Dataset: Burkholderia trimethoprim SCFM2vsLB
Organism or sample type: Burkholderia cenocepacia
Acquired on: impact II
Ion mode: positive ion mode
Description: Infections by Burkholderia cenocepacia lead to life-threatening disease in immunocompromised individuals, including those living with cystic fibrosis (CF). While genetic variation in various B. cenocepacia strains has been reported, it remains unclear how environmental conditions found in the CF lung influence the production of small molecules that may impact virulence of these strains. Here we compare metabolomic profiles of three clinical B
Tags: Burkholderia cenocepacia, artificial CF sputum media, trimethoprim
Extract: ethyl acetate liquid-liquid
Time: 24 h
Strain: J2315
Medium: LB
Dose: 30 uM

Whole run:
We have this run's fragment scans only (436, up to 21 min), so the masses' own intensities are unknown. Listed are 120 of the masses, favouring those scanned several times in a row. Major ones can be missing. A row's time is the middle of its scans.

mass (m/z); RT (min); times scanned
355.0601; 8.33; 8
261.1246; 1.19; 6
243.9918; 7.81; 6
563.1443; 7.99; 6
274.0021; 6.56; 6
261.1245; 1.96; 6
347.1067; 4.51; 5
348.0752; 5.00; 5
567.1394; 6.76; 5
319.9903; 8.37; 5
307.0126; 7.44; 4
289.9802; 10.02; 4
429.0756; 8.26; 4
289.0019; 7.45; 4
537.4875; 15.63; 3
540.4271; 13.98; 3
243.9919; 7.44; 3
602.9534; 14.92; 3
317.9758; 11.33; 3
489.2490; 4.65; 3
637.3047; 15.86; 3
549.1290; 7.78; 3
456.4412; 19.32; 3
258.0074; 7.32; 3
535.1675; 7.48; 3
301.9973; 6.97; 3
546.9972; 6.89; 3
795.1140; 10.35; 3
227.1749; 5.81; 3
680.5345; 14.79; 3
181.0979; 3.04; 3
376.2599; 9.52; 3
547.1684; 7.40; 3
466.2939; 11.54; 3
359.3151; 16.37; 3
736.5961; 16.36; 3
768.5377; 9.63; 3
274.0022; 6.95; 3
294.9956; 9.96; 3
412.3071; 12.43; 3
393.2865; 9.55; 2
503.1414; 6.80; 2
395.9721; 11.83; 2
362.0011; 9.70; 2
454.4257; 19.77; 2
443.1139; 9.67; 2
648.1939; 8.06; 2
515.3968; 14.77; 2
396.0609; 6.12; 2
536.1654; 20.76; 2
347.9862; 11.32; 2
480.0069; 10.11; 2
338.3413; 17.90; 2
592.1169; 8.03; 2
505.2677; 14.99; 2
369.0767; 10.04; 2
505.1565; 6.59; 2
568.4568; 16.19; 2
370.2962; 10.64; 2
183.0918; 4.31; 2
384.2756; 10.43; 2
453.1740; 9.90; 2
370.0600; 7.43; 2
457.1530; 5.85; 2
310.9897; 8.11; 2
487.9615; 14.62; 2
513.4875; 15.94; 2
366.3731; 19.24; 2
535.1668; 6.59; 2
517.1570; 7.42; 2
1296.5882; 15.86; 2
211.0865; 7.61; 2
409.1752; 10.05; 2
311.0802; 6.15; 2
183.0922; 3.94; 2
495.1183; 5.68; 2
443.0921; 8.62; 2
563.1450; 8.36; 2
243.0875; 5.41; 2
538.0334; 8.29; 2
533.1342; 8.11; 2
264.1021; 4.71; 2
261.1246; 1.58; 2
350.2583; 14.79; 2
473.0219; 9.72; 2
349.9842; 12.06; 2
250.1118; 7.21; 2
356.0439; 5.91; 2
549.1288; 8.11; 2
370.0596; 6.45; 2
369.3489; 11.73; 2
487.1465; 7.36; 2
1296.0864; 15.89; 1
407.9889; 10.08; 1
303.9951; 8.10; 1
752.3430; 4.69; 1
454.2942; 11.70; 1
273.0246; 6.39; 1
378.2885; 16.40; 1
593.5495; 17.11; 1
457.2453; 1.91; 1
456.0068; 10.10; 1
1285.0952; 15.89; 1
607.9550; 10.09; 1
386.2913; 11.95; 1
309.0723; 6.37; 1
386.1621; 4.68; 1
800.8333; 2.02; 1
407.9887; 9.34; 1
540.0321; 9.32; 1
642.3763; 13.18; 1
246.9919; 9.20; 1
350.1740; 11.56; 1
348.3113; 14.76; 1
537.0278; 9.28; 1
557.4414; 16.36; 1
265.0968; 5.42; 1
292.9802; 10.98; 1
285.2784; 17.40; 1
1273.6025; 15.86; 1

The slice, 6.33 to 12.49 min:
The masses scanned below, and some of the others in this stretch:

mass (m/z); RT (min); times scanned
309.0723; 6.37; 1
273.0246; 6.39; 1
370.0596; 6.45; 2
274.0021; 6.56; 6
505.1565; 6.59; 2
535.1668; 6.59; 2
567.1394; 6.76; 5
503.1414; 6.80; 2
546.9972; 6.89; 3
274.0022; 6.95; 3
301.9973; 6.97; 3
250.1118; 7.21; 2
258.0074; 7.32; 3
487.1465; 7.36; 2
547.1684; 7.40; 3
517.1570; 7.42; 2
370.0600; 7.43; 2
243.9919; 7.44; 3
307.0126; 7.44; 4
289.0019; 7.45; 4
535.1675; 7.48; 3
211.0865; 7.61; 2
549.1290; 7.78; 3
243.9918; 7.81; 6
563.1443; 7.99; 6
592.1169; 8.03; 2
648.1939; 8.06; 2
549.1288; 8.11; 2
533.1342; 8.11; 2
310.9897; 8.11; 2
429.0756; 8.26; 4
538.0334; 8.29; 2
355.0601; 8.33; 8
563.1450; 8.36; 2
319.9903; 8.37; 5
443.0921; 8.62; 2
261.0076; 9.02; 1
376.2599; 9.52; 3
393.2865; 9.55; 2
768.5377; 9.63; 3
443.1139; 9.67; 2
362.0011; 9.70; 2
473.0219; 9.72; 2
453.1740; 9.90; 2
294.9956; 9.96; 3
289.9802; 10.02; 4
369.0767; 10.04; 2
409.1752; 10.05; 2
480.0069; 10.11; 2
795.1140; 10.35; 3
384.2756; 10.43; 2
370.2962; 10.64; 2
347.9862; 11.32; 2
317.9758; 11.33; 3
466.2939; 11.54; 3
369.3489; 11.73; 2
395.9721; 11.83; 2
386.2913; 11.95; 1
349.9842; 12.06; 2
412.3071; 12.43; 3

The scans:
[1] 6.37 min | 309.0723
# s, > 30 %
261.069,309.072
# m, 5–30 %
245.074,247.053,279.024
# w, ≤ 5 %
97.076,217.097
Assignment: Ranked ion formulas (unconfirmed): C14H17N2O2S2+, score 0.41. Losses from the precursor: CH4S to 261.069.

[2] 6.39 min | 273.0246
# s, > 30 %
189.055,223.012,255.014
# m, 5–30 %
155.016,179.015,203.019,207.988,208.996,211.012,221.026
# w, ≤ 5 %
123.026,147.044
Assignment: Likely metal adduct ion.

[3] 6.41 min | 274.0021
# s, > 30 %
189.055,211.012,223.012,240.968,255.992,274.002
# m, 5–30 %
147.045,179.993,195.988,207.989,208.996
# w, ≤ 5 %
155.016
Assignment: Likely formula C10H11NO2S3 ([M+H]+, ion C10H12NO2S3+).
Peak assignments:
- 147.045 = C9H7O2+
- 155.016 = C7H7O2S+
- 179.993 = C8H6NS2+ loss of C2H6O2S
- 195.988 = C8H6NOS2+ loss of C2H6OS
- 207.989 = C9H6NOS2+
- 255.992 = C10H10NOS3+ loss of H2O
- 274.002 = C10H12NO2S3+ (precursor)

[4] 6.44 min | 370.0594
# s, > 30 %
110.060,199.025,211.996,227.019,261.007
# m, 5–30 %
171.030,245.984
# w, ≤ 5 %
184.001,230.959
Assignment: Ranked ion formulas (unconfirmed): C15H16NO8S+, score 0.63. Assuming C15H16NO8S+: fragments: 261.007 C9H9O7S+, 199.025 C8H7O6+, 171.030 C7H7O5+, 110.060 C6H8NO+.

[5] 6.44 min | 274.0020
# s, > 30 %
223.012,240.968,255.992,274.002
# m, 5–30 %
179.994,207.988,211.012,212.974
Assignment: Likely formula C10H11NO2S3 ([M+H]+, ion C10H12NO2S3+). A better scan would help confirm this.
Peak assignments:
- 179.994 = C8H6NS2+ loss of C2H6O2S
- 207.988 = C9H6NOS2+
- 255.992 = C10H10NOS3+ loss of H2O
- 274.002 = C10H12NO2S3+ (precursor)

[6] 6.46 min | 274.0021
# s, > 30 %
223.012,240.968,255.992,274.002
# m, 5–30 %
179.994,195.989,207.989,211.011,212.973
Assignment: Likely formula C10H11NO2S3 ([M+H]+, ion C10H12NO2S3+).
Peak assignments:
- 179.994 = C8H6NS2+ loss of C2H6O2S
- 195.989 = C8H6NOS2+ loss of C2H6OS
- 207.989 = C9H6NOS2+
- 255.992 = C10H10NOS3+ loss of H2O
- 274.002 = C10H12NO2S3+ (precursor)

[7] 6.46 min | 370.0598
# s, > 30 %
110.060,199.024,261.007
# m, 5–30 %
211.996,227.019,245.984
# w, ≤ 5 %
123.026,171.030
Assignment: Ranked ion formulas (unconfirmed): C15H16NO8S+, score 0.58. Assuming C15H16NO8S+: assigned ions: 261.007 C9H9O7S+, 171.030 C7H7O5+, 110.060 C6H8NO+.

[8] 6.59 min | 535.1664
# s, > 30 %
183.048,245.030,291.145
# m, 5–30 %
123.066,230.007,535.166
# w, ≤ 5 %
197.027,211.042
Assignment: Ranked ion formulas (unconfirmed): C26H31O10S+, score 0.10.

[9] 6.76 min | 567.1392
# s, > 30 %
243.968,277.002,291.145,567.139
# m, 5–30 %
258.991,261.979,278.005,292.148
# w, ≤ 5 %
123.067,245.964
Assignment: Ranked ion formulas (unconfirmed): C25H27O15+, score 0.16.

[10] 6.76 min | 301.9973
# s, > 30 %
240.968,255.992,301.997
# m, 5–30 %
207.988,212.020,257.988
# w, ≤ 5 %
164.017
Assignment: Likely metal adduct ion.

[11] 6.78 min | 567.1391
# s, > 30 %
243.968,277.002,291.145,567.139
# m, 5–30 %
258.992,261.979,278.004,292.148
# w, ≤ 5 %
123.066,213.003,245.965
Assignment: Ranked ion formulas (unconfirmed): C25H27O15+, score 0.18.

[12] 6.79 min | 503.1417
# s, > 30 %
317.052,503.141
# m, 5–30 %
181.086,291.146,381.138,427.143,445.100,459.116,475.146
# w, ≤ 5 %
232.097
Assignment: Likely formula C23H26N4O5S2 ([M+H]+, ion C23H27N4O5S2+).
Peak assignments:
- 181.086 = C10H13O3+
- 427.143 = C21H23N4O4S+ loss of C2H4OS
- 445.100 = C20H21N4O4S2+ loss of C3H6O
- 459.116 = C21H23N4O4S2+ loss of C2H4O
- 475.146 = C22H27N4O4S2+ loss of CO
- 503.141 = C23H27N4O5S2+ (precursor)

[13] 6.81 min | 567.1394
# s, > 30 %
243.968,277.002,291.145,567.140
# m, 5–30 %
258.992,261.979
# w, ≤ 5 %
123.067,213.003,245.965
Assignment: Ranked ion formulas (unconfirmed): C25H27O15+, score 0.16.

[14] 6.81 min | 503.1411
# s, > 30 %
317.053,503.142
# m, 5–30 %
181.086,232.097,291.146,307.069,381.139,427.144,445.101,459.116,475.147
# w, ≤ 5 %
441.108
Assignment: Likely formula C23H26N4O5S2 ([M+H]+, ion C23H27N4O5S2+).
Peak assignments:
- 181.086 = C10H13O3+
- 291.146 = C14H19N4O3+
- 441.108 = C21H21N4O3S2+ loss of C2H6O2
- 445.101 = C20H21N4O4S2+ loss of C3H6O
- 459.116 = C21H23N4O4S2+ loss of C2H4O
- 475.147 = C22H27N4O4S2+ loss of CO
- 503.142 = C23H27N4O5S2+ (precursor)

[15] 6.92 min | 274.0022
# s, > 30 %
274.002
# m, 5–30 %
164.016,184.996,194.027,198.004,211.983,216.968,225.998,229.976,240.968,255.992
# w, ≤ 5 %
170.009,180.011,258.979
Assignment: Tentatively 7-hydroxy-5,8-bis(methylsulanyl)-4H-1,4-benzothiazin-3-one, CSc1cc(O)c(SC)c2c1NC(=O)CS2 (C10H11NO2S3, [M+H]+).
Peak assignments:
- 164.016 = C8H6NOS+
- 170.009 = C7H8NS2+
- 180.011 = C8H6NO2S+ loss of C2H6S2
- 194.027 = C9H8NO2S+ loss of CH4S2
- 198.004 = C8H8NOS2+ loss of C2H4OS
- 211.983 = C8H6NO2S2+ loss of C2H6S
- 225.998 = C9H8NO2S2+ loss of CH4S
- 229.976 = C8H8NOS3+ loss of C2H4O
- 255.992 = C10H10NOS3+ loss of H2O
- 274.002 = C10H12NO2S3+ (precursor)
Structure candidates for C10H11NO2S3 [M+H]+, most likely first:
- 67% 7-hydroxy-5,8-bis(methylsulanyl)-4H-1,4-benzothiazin-3-one, CSc1cc(O)c(SC)c2c1NC(=O)CS2
- 33% not listed

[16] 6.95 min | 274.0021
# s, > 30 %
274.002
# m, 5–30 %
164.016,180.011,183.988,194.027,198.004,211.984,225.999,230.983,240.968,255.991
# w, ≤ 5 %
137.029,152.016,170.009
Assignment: Tentatively 7-hydroxy-5,8-bis(methylsulanyl)-4H-1,4-benzothiazin-3-one, CSc1cc(O)c(SC)c2c1NC(=O)CS2 (C10H11NO2S3, [M+H]+).
Peak assignments:
- 152.016 = C7H6NOS+
- 164.016 = C8H6NOS+
- 170.009 = C7H8NS2+
- 180.011 = C8H6NO2S+ loss of C2H6S2
- 183.988 = C7H6NOS2+ loss of C3H6OS
- 194.027 = C9H8NO2S+ loss of CH4S2
- 198.004 = C8H8NOS2+ loss of C2H4OS
- 211.984 = C8H6NO2S2+ loss of C2H6S
- 225.999 = C9H8NO2S2+ loss of CH4S
- 255.991 = C10H10NOS3+ loss of H2O
- 274.002 = C10H12NO2S3+ (precursor)
Structure candidates for C10H11NO2S3 [M+H]+, most likely first:
- 68% 7-hydroxy-5,8-bis(methylsulanyl)-4H-1,4-benzothiazin-3-one, CSc1cc(O)c(SC)c2c1NC(=O)CS2
- 32% not listed

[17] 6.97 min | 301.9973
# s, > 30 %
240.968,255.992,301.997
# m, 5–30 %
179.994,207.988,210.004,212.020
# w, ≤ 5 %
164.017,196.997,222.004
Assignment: Likely metal adduct ion.

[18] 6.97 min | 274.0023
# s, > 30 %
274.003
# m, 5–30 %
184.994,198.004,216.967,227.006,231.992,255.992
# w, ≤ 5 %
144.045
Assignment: Likely 7-hydroxy-5,8-bis(methylsulanyl)-4H-1,4-benzothiazin-3-one, CSc1cc(O)c(SC)c2c1NC(=O)CS2 (C10H11NO2S3, [M+H]+).
Peak assignments:
- 144.045 = C9H6NO+
- 198.004 = C8H8NOS2+ loss of C2H4OS
- 231.992 = C8H10NOS3+ loss of C2H2O
- 255.992 = C10H10NOS3+ loss of H2O
- 274.003 = C10H12NO2S3+ (precursor)
Structure candidates for C10H11NO2S3 [M+H]+, most likely first:
- 78% 7-hydroxy-5,8-bis(methylsulanyl)-4H-1,4-benzothiazin-3-one, CSc1cc(O)c(SC)c2c1NC(=O)CS2
- 22% not listed

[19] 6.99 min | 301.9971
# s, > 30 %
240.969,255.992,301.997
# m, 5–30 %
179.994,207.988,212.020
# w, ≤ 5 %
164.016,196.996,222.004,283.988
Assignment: Likely metal adduct ion.

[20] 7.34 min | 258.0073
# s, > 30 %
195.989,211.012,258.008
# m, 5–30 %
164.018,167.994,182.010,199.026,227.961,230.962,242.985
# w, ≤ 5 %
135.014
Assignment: Likely metal adduct ion.

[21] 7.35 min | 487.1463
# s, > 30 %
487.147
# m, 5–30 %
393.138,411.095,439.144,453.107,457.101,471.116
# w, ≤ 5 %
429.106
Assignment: Ranked ion formulas (unconfirmed): C21H27O13+, score 0.33. Losses from the precursor: CH4S to 439.144.

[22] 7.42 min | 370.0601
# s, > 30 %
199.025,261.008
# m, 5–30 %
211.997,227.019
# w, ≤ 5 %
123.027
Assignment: Ranked ion formulas (unconfirmed): C15H16NO8S+, score 0.51. Assuming C15H16NO8S+: peaks explained: 261.008 C9H9O7S+, 199.025 C8H7O6+.

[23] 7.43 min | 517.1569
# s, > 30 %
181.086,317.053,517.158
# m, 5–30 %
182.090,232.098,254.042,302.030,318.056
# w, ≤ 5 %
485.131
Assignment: Likely formula C24H28N4O5S2 ([M+H]+, ion C24H29N4O5S2+).
Peak assignments:
- 181.086 = C10H13O3+
- 232.098 = C13H14NO3+
- 254.042 = C10H12N3OS2+
- 485.131 = C23H25N4O4S2+ loss of CH4O
- 517.158 = C24H29N4O5S2+ (precursor)

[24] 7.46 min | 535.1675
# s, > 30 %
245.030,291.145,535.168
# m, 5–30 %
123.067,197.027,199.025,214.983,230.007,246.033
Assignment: Best ion formula, uncertain: C24H31N4O6S2+. Another ion of the same compound would help confirm this.
Peak assignments:
- 197.027 = C9H9O3S+
- 214.983 = C8H7O3S2+
- 535.168 = C24H31N4O6S2+ (precursor)

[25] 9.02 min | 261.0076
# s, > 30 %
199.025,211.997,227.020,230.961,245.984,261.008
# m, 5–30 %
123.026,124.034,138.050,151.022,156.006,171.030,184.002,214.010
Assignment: Level 3: C10H12O2S3 | [M+H]+ | CSC1=C(C)C(=O)C(SC)=C(SC)C1=O or isomer.
Peak assignments:
- 199.025 = C9H11OS2+ loss of CH2OS
- 227.020 = C10H11O2S2+ loss of H2S
- 230.961 = C8H7O2S3+ loss of C2H6
- 261.008 = C10H13O2S3+ (precursor)

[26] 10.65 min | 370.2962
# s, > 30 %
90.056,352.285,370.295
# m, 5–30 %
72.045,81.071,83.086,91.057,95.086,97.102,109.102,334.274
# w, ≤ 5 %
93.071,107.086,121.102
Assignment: Composition C21H40NO4+; not identified further.
Peak assignments:
- 72.045 = C3H6NO+
- 81.071 = C6H9+
- 83.086 = C6H11+
- 90.056 = C3H8NO2+
- 93.071 = C7H9+
- 95.086 = C7H11+
- 97.102 = C7H13+
- 109.102 = C8H13+
- 121.102 = C9H13+
- 334.274 = C21H36NO2+ loss of 2 H2O
- 352.285 = C21H38NO3+ loss of H2O
- 370.295 = C21H40NO4+ (precursor)

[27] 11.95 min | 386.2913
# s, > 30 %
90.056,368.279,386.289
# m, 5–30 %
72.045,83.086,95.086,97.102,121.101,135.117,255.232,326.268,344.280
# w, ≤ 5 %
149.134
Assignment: Likely formula C21H39NO5 ([M+H]+, ion C21H40NO5+).
Peak assignments:
- 72.045 = C3H6NO+
- 83.086 = C6H11+
- 90.056 = C3H8NO2+
- 95.086 = C7H11+
- 97.102 = C7H13+
- 121.101 = C9H13+
- 135.117 = C10H15+
- 149.134 = C11H17+
- 255.232 = C16H31O2+
- 326.268 = C19H36NO3+ loss of C2H4O2
- 344.280 = C19H38NO4+ loss of C2H2O
- 368.279 = C21H38NO4+ loss of H2O
- 386.289 = C21H40NO5+ (precursor)

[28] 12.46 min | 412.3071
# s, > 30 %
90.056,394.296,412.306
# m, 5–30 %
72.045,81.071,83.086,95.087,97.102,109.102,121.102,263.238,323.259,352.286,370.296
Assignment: Composition C23H42NO5+; not identified further.
Peak assignments:
- 72.045 = C3H6NO+
- 81.071 = C6H9+
- 83.086 = C6H11+
- 90.056 = C3H8NO2+
- 95.087 = C7H11+
- 97.102 = C7H13+
- 109.102 = C8H13+
- 121.102 = C9H13+
- 263.238 = C18H31O+
- 323.259 = C20H35O3+ loss of C3H7NO2
- 352.286 = C21H38NO3+ loss of C2H4O2
- 370.296 = C21H40NO4+ loss of C2H2O
- 394.296 = C23H40NO4+ loss of H2O
- 412.306 = C23H42NO5+ (precursor)

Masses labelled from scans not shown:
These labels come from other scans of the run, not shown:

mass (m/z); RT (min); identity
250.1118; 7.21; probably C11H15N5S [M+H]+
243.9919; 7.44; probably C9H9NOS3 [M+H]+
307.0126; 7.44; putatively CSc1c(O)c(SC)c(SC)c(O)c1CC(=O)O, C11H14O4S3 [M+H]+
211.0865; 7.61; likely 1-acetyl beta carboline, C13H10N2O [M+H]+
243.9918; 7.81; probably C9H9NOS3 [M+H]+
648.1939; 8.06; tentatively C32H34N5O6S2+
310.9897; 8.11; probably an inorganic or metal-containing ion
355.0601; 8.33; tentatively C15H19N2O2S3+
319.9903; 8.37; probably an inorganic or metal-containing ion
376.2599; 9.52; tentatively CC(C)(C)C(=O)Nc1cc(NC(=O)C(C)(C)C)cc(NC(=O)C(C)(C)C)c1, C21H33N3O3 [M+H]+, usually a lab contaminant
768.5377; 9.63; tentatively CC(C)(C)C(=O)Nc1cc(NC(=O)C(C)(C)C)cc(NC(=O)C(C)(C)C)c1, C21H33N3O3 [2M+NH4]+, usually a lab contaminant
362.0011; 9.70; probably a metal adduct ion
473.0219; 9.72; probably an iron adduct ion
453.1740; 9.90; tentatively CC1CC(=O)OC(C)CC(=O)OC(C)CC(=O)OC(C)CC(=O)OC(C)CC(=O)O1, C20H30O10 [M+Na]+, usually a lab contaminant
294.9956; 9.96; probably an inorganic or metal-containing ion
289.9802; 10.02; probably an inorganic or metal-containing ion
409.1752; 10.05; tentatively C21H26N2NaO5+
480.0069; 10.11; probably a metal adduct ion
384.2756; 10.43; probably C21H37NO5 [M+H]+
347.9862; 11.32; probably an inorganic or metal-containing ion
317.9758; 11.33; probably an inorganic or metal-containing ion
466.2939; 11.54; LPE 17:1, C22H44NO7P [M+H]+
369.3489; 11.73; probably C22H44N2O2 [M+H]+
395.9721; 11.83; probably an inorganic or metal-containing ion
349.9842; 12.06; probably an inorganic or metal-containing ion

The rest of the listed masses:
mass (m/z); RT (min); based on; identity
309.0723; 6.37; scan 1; unknown
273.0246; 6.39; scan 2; probably a metal adduct ion
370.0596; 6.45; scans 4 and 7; unknown
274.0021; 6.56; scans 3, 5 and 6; probably C10H11NO2S3 [M+H]+
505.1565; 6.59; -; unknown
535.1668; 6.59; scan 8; unknown
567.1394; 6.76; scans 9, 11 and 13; unknown
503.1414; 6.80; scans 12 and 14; probably C23H26N4O5S2 [M+H]+
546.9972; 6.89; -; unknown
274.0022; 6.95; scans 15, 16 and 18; likely 7-hydroxy-5,8-bis(methylsulanyl)-4H-1,4-benzothiazin-3-one, C10H11NO2S3 [M+H]+
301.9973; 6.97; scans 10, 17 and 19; probably a metal adduct ion
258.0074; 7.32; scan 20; probably a metal adduct ion
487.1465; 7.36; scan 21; unknown
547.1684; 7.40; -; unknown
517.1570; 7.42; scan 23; probably C24H28N4O5S2 [M+H]+
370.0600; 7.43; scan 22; unknown
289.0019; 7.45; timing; probably [M+H-H2O]+ of the molecule that gives 307.0126 (putatively CSc1c(O)c(SC)c(SC)c(O)c1CC(=O)O)
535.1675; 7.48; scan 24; tentatively C24H31N4O6S2+
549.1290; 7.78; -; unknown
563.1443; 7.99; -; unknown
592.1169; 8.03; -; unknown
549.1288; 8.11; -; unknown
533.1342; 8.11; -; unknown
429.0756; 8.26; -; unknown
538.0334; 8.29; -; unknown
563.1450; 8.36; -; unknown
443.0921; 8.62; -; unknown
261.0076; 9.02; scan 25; tentatively CSC1=C(C)C(=O)C(SC)=C(SC)C1=O or an isomer, C10H12O2S3 [M+H]+
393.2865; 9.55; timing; probably [M+NH4]+ of the molecule that gives 376.2599 (C21H33N3O3), usually a lab contaminant
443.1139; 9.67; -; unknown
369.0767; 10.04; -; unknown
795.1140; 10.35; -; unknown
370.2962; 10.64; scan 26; C21H40NO4+
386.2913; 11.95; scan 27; probably C21H39NO5 [M+H]+
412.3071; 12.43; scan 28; C23H42NO5+

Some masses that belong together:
- At 7.44 min, 2 masses probably come from one molecule, putatively CSc1c(O)c(SC)c(SC)c(O)c1CC(=O)O (C11H14O4S3): 307.0126 [M+H]+ and 289.0019 [M+H-H2O]+.
- At 9.52 min, 2 masses probably come from one molecule, tentatively CC(C)(C)C(=O)Nc1cc(NC(=O)C(C)(C)C)cc(NC(=O)C(C)(C)C)c1 (C21H33N3O3), usually a lab contaminant: 376.2599 [M+H]+ and 393.2865 [M+NH4]+.